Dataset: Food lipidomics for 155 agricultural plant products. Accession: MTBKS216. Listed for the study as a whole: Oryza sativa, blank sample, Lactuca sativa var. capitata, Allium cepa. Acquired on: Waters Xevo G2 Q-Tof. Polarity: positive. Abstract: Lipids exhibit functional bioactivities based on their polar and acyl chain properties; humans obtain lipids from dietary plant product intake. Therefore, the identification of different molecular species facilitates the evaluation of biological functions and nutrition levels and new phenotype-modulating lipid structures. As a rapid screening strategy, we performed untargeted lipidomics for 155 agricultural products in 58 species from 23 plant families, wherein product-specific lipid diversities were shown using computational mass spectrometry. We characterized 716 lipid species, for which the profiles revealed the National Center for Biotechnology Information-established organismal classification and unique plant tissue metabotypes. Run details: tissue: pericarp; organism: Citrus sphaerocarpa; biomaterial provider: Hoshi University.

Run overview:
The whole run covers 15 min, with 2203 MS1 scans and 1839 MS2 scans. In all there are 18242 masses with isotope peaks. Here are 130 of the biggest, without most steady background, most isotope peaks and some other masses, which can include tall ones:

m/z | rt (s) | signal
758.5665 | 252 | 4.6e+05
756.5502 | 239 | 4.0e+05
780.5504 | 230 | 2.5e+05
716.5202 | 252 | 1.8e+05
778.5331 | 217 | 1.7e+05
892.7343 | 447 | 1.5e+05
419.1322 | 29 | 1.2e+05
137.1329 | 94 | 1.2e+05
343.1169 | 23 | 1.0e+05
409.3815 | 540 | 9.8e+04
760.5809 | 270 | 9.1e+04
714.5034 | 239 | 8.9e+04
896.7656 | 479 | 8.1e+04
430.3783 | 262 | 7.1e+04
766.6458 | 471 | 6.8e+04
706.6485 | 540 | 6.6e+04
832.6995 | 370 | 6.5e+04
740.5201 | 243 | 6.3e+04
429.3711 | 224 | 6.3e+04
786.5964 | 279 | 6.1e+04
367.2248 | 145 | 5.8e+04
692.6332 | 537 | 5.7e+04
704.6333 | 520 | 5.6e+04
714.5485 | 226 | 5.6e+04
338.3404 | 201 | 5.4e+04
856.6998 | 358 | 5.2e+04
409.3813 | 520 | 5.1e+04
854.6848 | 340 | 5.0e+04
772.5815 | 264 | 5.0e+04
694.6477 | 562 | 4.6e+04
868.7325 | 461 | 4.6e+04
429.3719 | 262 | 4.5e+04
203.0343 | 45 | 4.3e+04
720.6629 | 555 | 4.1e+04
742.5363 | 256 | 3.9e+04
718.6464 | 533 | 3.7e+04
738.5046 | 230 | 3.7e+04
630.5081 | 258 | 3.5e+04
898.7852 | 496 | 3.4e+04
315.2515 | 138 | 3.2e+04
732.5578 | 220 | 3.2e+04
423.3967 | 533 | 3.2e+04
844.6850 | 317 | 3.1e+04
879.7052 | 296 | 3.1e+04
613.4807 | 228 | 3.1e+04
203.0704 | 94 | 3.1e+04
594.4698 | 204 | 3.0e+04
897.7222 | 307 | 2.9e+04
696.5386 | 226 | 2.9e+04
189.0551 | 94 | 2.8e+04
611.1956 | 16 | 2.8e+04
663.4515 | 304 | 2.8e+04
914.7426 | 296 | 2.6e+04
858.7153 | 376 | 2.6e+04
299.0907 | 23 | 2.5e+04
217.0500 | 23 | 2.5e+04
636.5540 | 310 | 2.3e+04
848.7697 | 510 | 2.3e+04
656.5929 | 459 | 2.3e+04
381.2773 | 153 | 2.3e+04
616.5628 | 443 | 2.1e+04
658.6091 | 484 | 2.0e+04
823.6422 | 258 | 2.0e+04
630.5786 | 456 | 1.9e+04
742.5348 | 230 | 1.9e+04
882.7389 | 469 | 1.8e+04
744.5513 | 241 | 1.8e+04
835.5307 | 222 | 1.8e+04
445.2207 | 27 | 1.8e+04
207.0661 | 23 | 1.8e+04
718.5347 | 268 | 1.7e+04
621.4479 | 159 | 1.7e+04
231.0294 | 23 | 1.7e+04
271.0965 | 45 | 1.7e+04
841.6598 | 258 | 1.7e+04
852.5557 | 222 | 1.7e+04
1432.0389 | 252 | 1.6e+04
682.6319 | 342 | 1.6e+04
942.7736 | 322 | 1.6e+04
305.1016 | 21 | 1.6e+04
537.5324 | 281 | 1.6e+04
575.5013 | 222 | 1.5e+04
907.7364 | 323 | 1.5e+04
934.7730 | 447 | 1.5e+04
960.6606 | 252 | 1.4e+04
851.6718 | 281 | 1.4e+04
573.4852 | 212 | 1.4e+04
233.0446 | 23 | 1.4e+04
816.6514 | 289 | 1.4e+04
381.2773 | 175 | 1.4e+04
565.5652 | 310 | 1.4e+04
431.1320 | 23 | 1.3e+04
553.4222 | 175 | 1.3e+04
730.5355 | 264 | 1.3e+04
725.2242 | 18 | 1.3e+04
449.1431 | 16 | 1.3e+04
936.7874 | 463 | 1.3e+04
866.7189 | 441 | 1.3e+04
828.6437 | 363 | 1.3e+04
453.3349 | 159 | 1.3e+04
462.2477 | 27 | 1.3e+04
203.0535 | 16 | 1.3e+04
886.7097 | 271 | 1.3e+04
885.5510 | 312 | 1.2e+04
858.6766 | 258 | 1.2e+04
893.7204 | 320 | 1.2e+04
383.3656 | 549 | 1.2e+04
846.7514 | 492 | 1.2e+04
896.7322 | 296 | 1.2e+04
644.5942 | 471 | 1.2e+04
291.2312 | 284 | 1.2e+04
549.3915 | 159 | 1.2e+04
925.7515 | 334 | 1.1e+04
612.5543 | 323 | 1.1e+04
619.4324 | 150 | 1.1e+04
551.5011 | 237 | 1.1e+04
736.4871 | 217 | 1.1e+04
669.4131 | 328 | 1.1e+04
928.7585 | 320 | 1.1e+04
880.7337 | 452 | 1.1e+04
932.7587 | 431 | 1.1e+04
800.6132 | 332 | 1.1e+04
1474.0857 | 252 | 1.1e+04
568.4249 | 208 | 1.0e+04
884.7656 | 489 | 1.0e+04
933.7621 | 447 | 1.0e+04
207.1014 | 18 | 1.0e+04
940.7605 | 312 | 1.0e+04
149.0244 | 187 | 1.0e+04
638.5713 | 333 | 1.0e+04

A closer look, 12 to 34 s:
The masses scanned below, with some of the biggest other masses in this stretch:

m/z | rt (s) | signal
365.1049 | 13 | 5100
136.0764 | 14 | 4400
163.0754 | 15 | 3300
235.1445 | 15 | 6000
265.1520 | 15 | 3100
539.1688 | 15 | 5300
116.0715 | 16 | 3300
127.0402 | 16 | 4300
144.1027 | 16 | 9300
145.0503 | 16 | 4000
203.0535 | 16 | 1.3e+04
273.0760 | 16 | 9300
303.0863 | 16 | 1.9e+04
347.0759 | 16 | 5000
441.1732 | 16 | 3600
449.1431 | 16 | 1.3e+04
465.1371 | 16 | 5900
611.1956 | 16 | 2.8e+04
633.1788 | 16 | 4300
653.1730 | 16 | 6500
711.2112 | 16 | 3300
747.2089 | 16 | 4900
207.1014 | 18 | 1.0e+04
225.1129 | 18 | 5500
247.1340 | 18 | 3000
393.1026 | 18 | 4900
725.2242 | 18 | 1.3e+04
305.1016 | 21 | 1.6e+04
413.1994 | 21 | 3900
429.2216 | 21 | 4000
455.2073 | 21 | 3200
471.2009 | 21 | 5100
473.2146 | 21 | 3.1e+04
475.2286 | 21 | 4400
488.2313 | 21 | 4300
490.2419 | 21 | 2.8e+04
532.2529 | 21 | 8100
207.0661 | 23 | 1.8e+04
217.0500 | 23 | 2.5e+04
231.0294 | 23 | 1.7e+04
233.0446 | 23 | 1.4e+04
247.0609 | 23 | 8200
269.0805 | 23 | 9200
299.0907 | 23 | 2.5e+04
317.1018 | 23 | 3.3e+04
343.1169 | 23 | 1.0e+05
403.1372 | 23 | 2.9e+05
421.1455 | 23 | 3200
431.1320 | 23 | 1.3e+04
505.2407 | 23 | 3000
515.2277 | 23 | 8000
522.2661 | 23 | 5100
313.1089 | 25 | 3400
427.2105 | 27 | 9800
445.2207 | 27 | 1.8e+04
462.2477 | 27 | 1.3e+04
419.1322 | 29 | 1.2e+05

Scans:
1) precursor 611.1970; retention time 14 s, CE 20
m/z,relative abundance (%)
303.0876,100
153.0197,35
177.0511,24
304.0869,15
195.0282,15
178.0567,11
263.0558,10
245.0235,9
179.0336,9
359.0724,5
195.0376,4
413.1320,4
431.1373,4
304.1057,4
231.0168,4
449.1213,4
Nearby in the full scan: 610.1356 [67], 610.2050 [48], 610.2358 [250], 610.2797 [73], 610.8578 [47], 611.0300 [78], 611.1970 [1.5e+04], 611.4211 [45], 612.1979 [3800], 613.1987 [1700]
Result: Ion C28H35O15+, likely [M+H]+ of C28H34O15; structure open. A better scan would help confirm this.
Ranked candidates for C28H34O15 [M+H]+:
Hesperidin, COc1ccc(C2CC(=O)c3c(O)cc(OC4OC(COC5OC(C)C(O)C(O)C5O)C(O)C(O)C4O)cc3O2)cc1O, p=0.17
Neohesperidin, COc1ccc(C2CC(=O)c3c(O)cc(OC4OC(CO)C(O)C(O)C4OC4OC(C)C(O)C(O)C4O)cc3O2)cc1O, p=0.08
COc1cc(O)cc(C2CC(=O)c3c(O)cc(OC4OC(CO)C(O)C(O)C4OC4OC(C)C(O)C(O)C4O)cc3O2)c1, p=0.07
COc1ccc(C=CC(=O)c2c(O)cc(OC3OC(CO)C(O)C(O)C3OC3OC(C)C(O)C(O)C3O)cc2O)cc1O, p=0.05
Clematin, COc1cc(C2CC(=O)c3c(O)cc(OC4OC(COC5OC(C)C(O)C(O)C5O)C(O)C(O)C4O)cc3O2)ccc1O, p=0.03
not listed, p=0.60
Peak assignments:
449.1213 = C25H21O8+
431.1373 = C15H27O14+
304.0869 = C23H12O+•
303.0876 = C16H15O6+
263.0558 = C13H11O6+
195.0282 = C9H7O5+
179.0336 = C9H7O4+

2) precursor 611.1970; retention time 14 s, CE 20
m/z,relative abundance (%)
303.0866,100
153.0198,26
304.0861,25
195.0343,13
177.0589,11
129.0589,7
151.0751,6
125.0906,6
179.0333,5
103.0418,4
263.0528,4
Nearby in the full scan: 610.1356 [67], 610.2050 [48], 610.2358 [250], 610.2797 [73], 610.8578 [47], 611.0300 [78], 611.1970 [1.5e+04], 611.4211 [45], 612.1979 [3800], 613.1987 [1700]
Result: Ion C28H35O15+, likely [M+H]+ of C28H34O15; structure open. A better scan would help confirm this.
Ranked candidates for C28H34O15 [M+H]+:
Hesperidin, COc1ccc(C2CC(=O)c3c(O)cc(OC4OC(COC5OC(C)C(O)C(O)C5O)C(O)C(O)C4O)cc3O2)cc1O, p=0.17
Neohesperidin, COc1ccc(C2CC(=O)c3c(O)cc(OC4OC(CO)C(O)C(O)C4OC4OC(C)C(O)C(O)C4O)cc3O2)cc1O, p=0.08
COc1cc(O)cc(C2CC(=O)c3c(O)cc(OC4OC(CO)C(O)C(O)C4OC4OC(C)C(O)C(O)C4O)cc3O2)c1, p=0.07
COc1ccc(C=CC(=O)c2c(O)cc(OC3OC(CO)C(O)C(O)C3OC3OC(C)C(O)C(O)C3O)cc2O)cc1O, p=0.05
Clematin, COc1cc(C2CC(=O)c3c(O)cc(OC4OC(COC5OC(C)C(O)C(O)C5O)C(O)C(O)C4O)cc3O2)ccc1O, p=0.03
not listed, p=0.60
Peak assignments:
303.0866 = C16H15O6+
179.0333 = C9H7O4+
151.0751 = C9H11O2+

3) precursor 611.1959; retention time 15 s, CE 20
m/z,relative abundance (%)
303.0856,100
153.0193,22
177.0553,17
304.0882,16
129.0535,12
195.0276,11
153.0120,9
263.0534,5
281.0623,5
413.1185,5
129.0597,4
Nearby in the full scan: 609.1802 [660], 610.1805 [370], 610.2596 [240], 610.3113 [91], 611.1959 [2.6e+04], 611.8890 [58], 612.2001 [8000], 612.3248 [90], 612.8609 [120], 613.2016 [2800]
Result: [M+H]+ of C28H34O15. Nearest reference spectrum Neohesperidin, c1c(C2CC(=O)c3c(O)cc(OC4OC(CO)C(O)C(O)C4OC4OC(C)C(O)C(O)C4O)cc3O2)ccc(OC)c1O; the fit is partial, so an isomer is as likely. Ambiguous: 7-[(2-O-alpha-L-Rhamnopyranosyl-beta-D-glucopyranosyl)oxy]-4',5-dihydroxy-3'-methoxyflavanone (COc1cc(C2CC(=O)c3c(O)cc(OC4OC(CO)C(O)C(O)C4OC4OC(C)C(O)C(O)C4O)cc3O2)ccc1O) fits too.
Peak assignments:
303.0856 = C16H15O6+
263.0534 = C13H11O6+
195.0276 = C9H7O5+
177.0553 = C10H9O3+
153.0193 = C7H5O4+
129.0535 = C6H9O3+

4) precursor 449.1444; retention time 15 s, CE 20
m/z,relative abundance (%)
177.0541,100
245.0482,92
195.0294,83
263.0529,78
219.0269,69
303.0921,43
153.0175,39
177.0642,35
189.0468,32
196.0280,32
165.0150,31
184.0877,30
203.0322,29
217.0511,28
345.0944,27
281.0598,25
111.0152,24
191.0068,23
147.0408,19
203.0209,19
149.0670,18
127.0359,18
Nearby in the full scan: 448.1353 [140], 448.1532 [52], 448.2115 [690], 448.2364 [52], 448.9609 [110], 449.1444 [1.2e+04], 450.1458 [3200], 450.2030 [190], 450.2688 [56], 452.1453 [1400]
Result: No confident formula. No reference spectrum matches.

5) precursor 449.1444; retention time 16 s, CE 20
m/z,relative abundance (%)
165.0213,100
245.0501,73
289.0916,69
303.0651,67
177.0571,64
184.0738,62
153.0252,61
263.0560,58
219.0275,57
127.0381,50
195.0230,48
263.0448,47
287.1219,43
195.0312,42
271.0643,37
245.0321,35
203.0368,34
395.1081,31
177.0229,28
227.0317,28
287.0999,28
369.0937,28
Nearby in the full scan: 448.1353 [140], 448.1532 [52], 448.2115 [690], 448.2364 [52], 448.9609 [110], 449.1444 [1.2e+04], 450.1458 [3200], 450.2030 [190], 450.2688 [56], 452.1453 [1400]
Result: Ranked ion formulas (unconfirmed): C23H21N4O6+, score 0.09. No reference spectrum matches.

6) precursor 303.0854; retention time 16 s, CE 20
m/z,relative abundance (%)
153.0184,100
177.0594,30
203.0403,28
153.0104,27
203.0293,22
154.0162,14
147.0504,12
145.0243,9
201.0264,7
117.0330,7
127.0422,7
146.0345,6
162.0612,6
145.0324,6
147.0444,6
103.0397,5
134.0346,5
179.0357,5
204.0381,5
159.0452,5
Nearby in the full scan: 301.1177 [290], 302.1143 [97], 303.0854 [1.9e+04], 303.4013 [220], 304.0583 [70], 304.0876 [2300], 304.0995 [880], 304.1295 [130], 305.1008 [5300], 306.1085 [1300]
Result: Elutes with scan 3, whose fragments include this mass, so it may be a piece broken off in the ion source. Going by this scan only: Ion C16H15O6+, likely [M+H]+ of C16H14O6; structure open. Some main peaks are unassigned, so the spectrum may be mixed.

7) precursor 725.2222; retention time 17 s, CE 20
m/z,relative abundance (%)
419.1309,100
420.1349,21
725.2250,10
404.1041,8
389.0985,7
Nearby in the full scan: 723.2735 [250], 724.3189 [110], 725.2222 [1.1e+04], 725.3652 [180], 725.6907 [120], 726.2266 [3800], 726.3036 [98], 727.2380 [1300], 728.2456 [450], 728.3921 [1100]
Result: Ion C33H41O18+, likely [M+H]+ of C33H40O18; structure open.
Ranked candidates for C33H40O18 [M+H]+:
Natsudaidain 3-(4-O-3-hydroxy-3-methylglutaroylglucoside), COc1ccc(-c2oc3c(OC)c(OC)c(OC)c(OC)c3c(=O)c2OC2OC(CO)C(OC(=O)CC(C)(O)CC(=O)O)C(O)C2O)cc1OC, p=0.08
COc1ccc(-c2oc3c(OC)c(OC)c(OC)c(OC)c3c(=O)c2OC2OC(COC(=O)CC(C)(O)CC(=O)O)C(O)C(O)C2O)cc1OC, p=0.05
not listed, p=0.87
Peak assignments:
725.2250 = precursor
419.1309 = C21H23O9+

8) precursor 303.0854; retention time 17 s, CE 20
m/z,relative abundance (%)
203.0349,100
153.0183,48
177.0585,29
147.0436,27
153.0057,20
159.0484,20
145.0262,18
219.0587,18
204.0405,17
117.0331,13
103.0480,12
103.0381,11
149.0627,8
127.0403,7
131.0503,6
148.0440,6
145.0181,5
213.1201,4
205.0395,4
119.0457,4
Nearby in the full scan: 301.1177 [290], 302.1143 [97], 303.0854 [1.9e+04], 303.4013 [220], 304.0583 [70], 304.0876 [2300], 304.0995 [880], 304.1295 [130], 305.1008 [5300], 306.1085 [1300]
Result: Comes out with scan 3, whose fragments include this mass, so it may be a piece formed before the scan. From this scan alone: Ion formula C16H15O6+; adduct and structure open. Class: Coumarins and derivatives.
Peak assignments:
203.0349 = C11H7O4+
153.0183 = C7H5O4+
147.0436 = C9H7O2+
131.0503 = C9H7O+
117.0331 = C8H5O+
103.0381 = C4H7O3+

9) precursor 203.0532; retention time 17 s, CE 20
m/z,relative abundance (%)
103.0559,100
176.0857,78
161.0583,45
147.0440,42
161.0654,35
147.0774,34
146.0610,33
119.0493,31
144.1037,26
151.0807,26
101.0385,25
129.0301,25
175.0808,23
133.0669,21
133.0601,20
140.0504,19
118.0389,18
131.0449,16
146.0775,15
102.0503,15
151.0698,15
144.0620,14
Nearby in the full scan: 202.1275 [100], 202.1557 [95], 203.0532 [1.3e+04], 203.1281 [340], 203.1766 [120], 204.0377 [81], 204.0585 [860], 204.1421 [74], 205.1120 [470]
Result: Low-mass fragments fit 101.0385 C8H5+. No confident formula. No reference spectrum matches.

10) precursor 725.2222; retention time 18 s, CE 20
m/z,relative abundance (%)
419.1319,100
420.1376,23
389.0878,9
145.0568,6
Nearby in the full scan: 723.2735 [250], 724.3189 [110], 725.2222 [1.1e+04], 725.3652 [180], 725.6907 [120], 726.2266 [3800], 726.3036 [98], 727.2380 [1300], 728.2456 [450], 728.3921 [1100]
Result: [M+H]+ of C33H40O18; a weak lead is Natsudaidain 3-(4-O-3-hydroxy-3-methylglutaroylglucoside), COc1ccc(-c2oc3c(OC)c(OC)c(OC)c(OC)c3c(=O)c2OC2OC(CO)C(OC(=O)CC(C)(O)CC(=O)O)C(O)C2O)cc1OC or something close to it.
Ranked candidates for C33H40O18 [M+H]+:
Natsudaidain 3-(4-O-3-hydroxy-3-methylglutaroylglucoside), COc1ccc(-c2oc3c(OC)c(OC)c(OC)c(OC)c3c(=O)c2OC2OC(CO)C(OC(=O)CC(C)(O)CC(=O)O)C(O)C2O)cc1OC, p=0.43
COc1ccc(-c2oc3c(OC)c(OC)c(OC)c(OC)c3c(=O)c2OC2OC(COC(=O)CC(C)(O)CC(=O)O)C(O)C(O)C2O)cc1OC, p=0.36
not listed, p=0.21
Peak assignments:
419.1319 = C21H23O9+
389.0878 = C19H17O9+

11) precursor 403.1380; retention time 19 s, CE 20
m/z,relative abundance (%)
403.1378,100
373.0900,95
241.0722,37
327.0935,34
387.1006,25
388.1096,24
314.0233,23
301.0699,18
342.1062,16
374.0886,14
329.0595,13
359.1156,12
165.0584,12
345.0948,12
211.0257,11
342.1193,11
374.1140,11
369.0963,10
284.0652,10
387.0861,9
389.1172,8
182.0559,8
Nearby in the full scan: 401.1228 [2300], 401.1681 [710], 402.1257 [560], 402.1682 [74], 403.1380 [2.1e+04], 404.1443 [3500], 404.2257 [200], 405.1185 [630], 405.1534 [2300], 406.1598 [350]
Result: Ion C21H23O8+, likely [M+H]+ of C21H22O8; structure open.

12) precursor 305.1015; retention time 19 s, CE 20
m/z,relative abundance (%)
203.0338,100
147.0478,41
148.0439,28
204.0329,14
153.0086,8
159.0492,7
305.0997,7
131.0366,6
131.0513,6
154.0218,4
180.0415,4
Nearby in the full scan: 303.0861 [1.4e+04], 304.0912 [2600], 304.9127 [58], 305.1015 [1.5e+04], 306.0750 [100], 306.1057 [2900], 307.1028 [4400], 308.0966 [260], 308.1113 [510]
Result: [M+H]+ of C16H16O6; best candidate, uncertain: Oxypeucedanin, CC(C)(O)C(O)COc1c2ccoc2cc2oc(=O)ccc12.
Ranked candidates for C16H16O6 [M+H]+:
Oxypeucedanin, CC(C)(O)C(O)COc1c2ccoc2cc2oc(=O)ccc12, p=0.56
Heraclenol, CC(C)(O)C(O)COc1c2occc2cc2ccc(=O)oc12, p=0.12
3-(2,3-dihydroxy-3-methylbutoxy)furo[3,2-g]chromen-7-one, CC(C)(O)C(O)COc1coc2cc3oc(=O)ccc3cc12, p=0.05
CC(C)(O)C(O)COc1cc2occc2c2oc(=O)ccc12 (in silico), p=0.03
not listed, p=0.24
Peak assignments:
305.0997 = precursor
203.0338 = C11H7O4+

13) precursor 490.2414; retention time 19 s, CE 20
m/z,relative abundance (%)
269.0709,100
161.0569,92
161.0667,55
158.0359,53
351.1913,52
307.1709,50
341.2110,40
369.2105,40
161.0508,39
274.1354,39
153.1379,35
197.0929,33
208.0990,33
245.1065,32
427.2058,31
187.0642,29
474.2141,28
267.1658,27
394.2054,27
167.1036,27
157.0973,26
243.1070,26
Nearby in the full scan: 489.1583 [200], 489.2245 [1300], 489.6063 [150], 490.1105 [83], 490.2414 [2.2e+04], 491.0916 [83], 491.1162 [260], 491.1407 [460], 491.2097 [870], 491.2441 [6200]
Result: Tentative composition C26H36NO8+. This ion alone may not settle the call.

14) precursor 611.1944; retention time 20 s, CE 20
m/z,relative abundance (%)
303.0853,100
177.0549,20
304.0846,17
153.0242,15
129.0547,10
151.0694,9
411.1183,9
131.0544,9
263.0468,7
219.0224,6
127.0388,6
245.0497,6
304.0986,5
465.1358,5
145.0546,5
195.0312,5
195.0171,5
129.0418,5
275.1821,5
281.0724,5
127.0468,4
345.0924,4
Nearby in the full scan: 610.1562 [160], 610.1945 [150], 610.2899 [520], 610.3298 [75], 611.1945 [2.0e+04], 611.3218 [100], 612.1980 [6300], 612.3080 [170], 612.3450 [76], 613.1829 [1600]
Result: Ion C28H35O15+, likely [M+H]+ of C28H34O15; structure open. Class: Flavonoids.
Ranked candidates for C28H34O15 [M+H]+:
Hesperidin, COc1ccc(C2CC(=O)c3c(O)cc(OC4OC(COC5OC(C)C(O)C(O)C5O)C(O)C(O)C4O)cc3O2)cc1O, p=0.19
Neohesperidin, COc1ccc(C2CC(=O)c3c(O)cc(OC4OC(CO)C(O)C(O)C4OC4OC(C)C(O)C(O)C4O)cc3O2)cc1O, p=0.09
COc1cc(O)cc(C2CC(=O)c3c(O)cc(OC4OC(CO)C(O)C(O)C4OC4OC(C)C(O)C(O)C4O)cc3O2)c1, p=0.08
COc1ccc(C=CC(=O)c2c(O)cc(OC3OC(CO)C(O)C(O)C3OC3OC(C)C(O)C(O)C3O)cc2O)cc1O, p=0.05
Clematin, COc1cc(C2CC(=O)c3c(O)cc(OC4OC(COC5OC(C)C(O)C(O)C5O)C(O)C(O)C4O)cc3O2)ccc1O, p=0.04
not listed, p=0.55
Peak assignments:
303.0853 = C16H15O6+
245.0497 = C6H13O10+
177.0549 = C10H9O3+
129.0547 = C6H9O3+
127.0388 = C6H7O3+

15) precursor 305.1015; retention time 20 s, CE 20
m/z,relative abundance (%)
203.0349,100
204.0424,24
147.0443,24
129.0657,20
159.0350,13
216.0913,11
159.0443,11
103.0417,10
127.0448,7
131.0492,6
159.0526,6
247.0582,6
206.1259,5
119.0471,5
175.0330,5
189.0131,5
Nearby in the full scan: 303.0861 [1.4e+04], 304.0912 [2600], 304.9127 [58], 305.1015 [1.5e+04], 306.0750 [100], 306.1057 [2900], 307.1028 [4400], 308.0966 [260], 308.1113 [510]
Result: [M+H]+ of C16H16O6; best candidate, uncertain: Oxypeucedanin, CC(C)(O)C(O)COc1c2ccoc2cc2oc(=O)ccc12.
Ranked candidates for C16H16O6 [M+H]+:
Oxypeucedanin, CC(C)(O)C(O)COc1c2ccoc2cc2oc(=O)ccc12, p=0.56
Heraclenol, CC(C)(O)C(O)COc1c2occc2cc2ccc(=O)oc12, p=0.12
3-(2,3-dihydroxy-3-methylbutoxy)furo[3,2-g]chromen-7-one, CC(C)(O)C(O)COc1coc2cc3oc(=O)ccc3cc12, p=0.05
not listed, p=0.27
Peak assignments:
204.0424 = C11H8O4+•
203.0349 = C11H7O4+
159.0443 = C10H7O2+
147.0443 = C9H7O2+
131.0492 = C9H7O+

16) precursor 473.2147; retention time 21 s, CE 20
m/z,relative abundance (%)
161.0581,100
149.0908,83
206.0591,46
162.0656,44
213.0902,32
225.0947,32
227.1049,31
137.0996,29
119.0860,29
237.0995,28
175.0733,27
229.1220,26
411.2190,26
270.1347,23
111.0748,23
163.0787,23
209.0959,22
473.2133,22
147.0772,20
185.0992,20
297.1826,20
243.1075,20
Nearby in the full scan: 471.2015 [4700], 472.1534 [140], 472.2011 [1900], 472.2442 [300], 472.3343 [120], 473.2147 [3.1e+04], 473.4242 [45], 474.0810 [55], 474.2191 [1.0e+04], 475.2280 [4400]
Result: Precursor loses C6H8O6 to 297.1826, C8H13NO5 to 270.1347. Low-mass fragments fit 119.0860 C9H11+. No confident formula. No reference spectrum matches.

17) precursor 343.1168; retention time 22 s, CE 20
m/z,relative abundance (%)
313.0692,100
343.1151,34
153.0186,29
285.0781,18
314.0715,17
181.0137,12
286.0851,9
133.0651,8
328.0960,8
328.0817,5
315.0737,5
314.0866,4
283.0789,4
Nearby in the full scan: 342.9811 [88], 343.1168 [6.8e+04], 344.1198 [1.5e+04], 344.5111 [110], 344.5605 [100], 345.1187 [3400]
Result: Likely 6-Demethoxytangeretin, COc1ccc(-c2cc(=O)c3c(OC)cc(OC)c(OC)c3o2)cc1 or a close isomer (C19H18O6, [M+H]+).
Ranked candidates for C19H18O6 [M+H]+:
6-Demethoxytangeretin, COc1ccc(-c2cc(=O)c3c(OC)cc(OC)c(OC)c3o2)cc1, p=0.25
Scutellarein tetramethyl ether, COc1ccc(-c2cc(=O)c3c(OC)c(OC)c(OC)cc3o2)cc1, p=0.08
not listed, p=0.67
Peak assignments:
343.1151 = precursor
313.0692 = C17H13O6+ (loss of C2H6)
181.0137 = C8H5O5+
153.0186 = C7H5O4+
133.0651 = C9H9O+

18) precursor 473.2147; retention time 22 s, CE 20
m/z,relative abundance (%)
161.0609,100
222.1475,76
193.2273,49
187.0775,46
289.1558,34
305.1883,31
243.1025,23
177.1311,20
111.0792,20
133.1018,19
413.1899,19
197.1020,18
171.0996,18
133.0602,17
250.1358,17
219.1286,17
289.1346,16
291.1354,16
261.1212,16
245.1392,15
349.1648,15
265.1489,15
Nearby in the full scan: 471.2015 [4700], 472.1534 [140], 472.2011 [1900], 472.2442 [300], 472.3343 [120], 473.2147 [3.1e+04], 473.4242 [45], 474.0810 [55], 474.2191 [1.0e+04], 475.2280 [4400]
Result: Low-mass fragments fit 133.1018 C10H13+. No confident formula. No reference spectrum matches.

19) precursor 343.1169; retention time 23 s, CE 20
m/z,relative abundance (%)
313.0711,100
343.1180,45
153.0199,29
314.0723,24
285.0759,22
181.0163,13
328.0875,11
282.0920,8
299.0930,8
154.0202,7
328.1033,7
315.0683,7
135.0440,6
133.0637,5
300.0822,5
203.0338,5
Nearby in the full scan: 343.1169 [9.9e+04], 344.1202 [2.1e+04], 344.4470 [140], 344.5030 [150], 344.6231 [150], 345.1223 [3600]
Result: Ion C19H19O6+, likely [M+H]+ of C19H18O6; structure open. A better scan would help confirm this.
Ranked candidates for C19H18O6 [M+H]+:
6-Demethoxytangeretin, COc1ccc(-c2cc(=O)c3c(OC)cc(OC)c(OC)c3o2)cc1, p=0.06
Scutellarein tetramethyl ether, COc1ccc(-c2cc(=O)c3c(OC)c(OC)c(OC)cc3o2)cc1, p=0.06
not listed, p=0.88
Peak assignments:
343.1180 = precursor
313.0711 = C17H13O6+ (loss of C2H6)
299.0930 = C17H15O5+ (loss of C2H4O)
285.0759 = C16H13O5+ (loss of C3H6O)
203.0338 = C11H7O4+
135.0440 = C8H7O2+

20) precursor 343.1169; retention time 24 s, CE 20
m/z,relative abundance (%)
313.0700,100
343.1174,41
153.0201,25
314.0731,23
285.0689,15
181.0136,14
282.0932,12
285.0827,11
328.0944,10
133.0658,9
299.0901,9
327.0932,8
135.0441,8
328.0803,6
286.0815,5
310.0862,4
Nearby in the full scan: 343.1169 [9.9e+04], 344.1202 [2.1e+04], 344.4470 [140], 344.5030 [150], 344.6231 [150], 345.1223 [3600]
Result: Ion C19H19O6+, likely [M+H]+ of C19H18O6; structure open. A better scan would help confirm this.
Ranked candidates for C19H18O6 [M+H]+:
6-Demethoxytangeretin, COc1ccc(-c2cc(=O)c3c(OC)cc(OC)c(OC)c3o2)cc1, p=0.06
Scutellarein tetramethyl ether, COc1ccc(-c2cc(=O)c3c(OC)c(OC)c(OC)cc3o2)cc1, p=0.06
not listed, p=0.88
Peak assignments:
343.1174 = precursor
328.0944 = C18H16O6+•
313.0700 = C17H13O6+ (loss of C2H6)
299.0901 = C17H15O5+ (loss of C2H4O)
181.0136 = C8H5O5+
135.0441 = C8H7O2+
133.0658 = C9H9O+

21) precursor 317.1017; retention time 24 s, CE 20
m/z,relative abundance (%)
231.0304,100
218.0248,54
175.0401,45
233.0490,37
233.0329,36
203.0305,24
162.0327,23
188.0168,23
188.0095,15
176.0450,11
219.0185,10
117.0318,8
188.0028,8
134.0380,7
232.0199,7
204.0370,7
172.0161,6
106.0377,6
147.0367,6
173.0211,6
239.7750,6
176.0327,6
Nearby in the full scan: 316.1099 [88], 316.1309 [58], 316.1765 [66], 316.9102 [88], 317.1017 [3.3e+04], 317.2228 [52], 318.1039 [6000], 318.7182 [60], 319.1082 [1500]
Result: Ion C17H17O6+, likely [M+H]+ of C17H16O6; structure open. Some main peaks are unassigned, so the spectrum may be mixed.

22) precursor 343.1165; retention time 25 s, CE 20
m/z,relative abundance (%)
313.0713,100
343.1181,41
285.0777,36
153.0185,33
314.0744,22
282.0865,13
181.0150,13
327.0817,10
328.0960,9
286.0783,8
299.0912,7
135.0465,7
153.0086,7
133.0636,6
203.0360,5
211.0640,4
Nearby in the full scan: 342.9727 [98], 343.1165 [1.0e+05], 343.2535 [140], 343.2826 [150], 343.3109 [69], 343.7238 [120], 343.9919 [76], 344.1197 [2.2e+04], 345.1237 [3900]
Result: Ion C19H19O6+, likely [M+H]+ of C19H18O6; structure open. A better scan would help confirm this.
Ranked candidates for C19H18O6 [M+H]+:
6-Demethoxytangeretin, COc1ccc(-c2cc(=O)c3c(OC)cc(OC)c(OC)c3o2)cc1, p=0.06
Scutellarein tetramethyl ether, COc1ccc(-c2cc(=O)c3c(OC)c(OC)c(OC)cc3o2)cc1, p=0.06
not listed, p=0.88
Peak assignments:
343.1181 = precursor
313.0713 = C17H13O6+ (loss of C2H6)
299.0912 = C17H15O5+ (loss of C2H4O)
285.0777 = C16H13O5+ (loss of C3H6O)
153.0185 = C7H5O4+

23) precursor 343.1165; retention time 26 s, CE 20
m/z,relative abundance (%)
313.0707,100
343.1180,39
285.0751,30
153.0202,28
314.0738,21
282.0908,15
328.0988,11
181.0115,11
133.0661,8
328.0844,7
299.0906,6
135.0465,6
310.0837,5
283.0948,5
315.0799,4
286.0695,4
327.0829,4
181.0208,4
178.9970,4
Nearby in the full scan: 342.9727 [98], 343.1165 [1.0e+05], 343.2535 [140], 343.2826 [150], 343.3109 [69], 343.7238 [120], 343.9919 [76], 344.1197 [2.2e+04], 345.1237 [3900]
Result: Ion C19H19O6+, likely [M+H]+ of C19H18O6; structure open. A better scan would help confirm this.
Ranked candidates for C19H18O6 [M+H]+:
6-Demethoxytangeretin, COc1ccc(-c2cc(=O)c3c(OC)cc(OC)c(OC)c3o2)cc1, p=0.06
Scutellarein tetramethyl ether, COc1ccc(-c2cc(=O)c3c(OC)c(OC)c(OC)cc3o2)cc1, p=0.06
not listed, p=0.88
Peak assignments:
343.1180 = precursor
313.0707 = C17H13O6+ (loss of C2H6)
299.0906 = C17H15O5+ (loss of C2H4O)
285.0751 = C16H13O5+ (loss of C3H6O)

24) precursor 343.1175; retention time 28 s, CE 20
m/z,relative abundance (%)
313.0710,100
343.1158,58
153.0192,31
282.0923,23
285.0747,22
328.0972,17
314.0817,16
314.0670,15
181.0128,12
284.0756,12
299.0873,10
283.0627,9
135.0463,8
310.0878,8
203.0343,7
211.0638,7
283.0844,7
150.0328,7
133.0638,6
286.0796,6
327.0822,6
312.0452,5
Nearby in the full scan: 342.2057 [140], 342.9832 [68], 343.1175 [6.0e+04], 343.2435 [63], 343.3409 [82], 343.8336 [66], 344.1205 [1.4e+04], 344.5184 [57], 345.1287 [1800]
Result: Ion C19H19O6+, likely [M+H]+ of C19H18O6; structure open. A better scan would help confirm this.
Ranked candidates for C19H18O6 [M+H]+:
6-Demethoxytangeretin, COc1ccc(-c2cc(=O)c3c(OC)cc(OC)c(OC)c3o2)cc1, p=0.06
Scutellarein tetramethyl ether, COc1ccc(-c2cc(=O)c3c(OC)c(OC)c(OC)cc3o2)cc1, p=0.06
not listed, p=0.88
Peak assignments:
343.1158 = precursor
313.0710 = C17H13O6+ (loss of C2H6)
285.0747 = C16H13O5+ (loss of C3H6O)
203.0343 = C11H7O4+
181.0128 = C8H5O5+
153.0192 = C7H5O4+
133.0638 = C9H9O+

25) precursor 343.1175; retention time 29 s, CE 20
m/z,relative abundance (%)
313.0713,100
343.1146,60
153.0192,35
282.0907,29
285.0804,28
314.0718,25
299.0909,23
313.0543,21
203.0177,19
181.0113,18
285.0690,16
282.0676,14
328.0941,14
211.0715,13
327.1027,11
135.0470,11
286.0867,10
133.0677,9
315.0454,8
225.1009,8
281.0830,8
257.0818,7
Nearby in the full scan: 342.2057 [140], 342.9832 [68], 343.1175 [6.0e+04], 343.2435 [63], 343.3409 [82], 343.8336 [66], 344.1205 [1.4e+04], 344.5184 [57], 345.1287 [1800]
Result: Ion C19H19O6+, likely [M+H]+ of C19H18O6; structure open.

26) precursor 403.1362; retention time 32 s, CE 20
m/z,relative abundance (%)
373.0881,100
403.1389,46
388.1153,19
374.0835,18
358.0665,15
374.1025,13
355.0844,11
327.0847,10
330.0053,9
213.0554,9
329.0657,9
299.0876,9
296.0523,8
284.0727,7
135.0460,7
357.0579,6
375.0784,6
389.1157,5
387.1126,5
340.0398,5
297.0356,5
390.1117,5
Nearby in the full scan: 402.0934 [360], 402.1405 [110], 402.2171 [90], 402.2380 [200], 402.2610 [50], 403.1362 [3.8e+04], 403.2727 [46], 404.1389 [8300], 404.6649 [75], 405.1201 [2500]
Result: Ion formula C21H23O8+; adduct and structure open. A better scan would help confirm this.

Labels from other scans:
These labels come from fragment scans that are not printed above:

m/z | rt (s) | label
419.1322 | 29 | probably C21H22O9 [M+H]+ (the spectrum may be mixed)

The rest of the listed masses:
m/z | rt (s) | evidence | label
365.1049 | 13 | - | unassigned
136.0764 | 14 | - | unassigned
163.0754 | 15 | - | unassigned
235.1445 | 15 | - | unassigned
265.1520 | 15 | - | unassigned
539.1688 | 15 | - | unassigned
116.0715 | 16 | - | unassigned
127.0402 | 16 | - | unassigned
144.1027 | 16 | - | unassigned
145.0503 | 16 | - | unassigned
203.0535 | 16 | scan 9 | unassigned
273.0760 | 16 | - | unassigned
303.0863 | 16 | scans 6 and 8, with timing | C16H15O6+, probably an in-source fragment of the molecule that gives 611.1956 (tentatively Neohesperidin or an isomer)
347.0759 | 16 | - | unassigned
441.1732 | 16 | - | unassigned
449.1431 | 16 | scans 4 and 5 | unassigned
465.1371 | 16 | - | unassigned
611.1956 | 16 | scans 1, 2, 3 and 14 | tentatively Neohesperidin or an isomer, C28H34O15 [M+H]+
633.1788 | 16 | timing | probably [M+Na]+ of the molecule that gives 611.1956 (tentatively Neohesperidin or an isomer)
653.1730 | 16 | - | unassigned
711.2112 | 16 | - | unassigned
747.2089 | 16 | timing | probably [M+Na]+ of the molecule that gives 725.2242 (C33H40O18)
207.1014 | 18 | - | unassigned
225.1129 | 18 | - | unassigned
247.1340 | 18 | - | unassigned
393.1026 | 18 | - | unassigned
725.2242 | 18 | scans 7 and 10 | tentatively Natsudaidain 3-(4-O-3-hydroxy-3-methylglutaroylglucoside) or an isomer, C33H40O18 [M+H]+
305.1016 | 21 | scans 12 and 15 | tentatively Oxypeucedanin, C16H16O6 [M+H]+
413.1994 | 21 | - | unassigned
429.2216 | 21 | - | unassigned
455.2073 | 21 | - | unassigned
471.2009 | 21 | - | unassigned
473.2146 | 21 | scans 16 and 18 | unassigned
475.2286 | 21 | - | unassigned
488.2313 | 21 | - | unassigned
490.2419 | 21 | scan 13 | tentatively C26H36NO8+
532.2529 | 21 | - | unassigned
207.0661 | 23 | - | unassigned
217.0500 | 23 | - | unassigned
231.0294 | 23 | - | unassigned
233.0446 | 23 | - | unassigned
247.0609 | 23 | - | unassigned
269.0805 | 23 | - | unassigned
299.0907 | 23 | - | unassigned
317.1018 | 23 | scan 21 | probably C17H16O6 [M+H]+ (the spectrum may be mixed)
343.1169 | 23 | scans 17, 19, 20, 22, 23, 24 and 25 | likely 6-Demethoxytangeretin or an isomer, C19H18O6 [M+H]+
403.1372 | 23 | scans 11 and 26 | probably C21H22O8 [M+H]+
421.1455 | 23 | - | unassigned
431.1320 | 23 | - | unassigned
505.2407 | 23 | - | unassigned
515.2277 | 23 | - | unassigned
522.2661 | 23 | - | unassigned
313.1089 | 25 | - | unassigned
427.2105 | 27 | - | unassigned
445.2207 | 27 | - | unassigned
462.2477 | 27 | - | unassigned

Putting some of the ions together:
- At 16 s, 3 masses probably come from one molecule, tentatively Neohesperidin or an isomer (C28H34O15): 611.1956 [M+H]+, 633.1788 [M+Na]+ and 303.0863 fragment.
- At 18 s, 2 masses probably come from one molecule, tentatively Natsudaidain 3-(4-O-3-hydroxy-3-methylglutaroylglucoside) or an isomer (C33H40O18): 725.2242 [M+H]+ and 747.2089 [M+Na]+.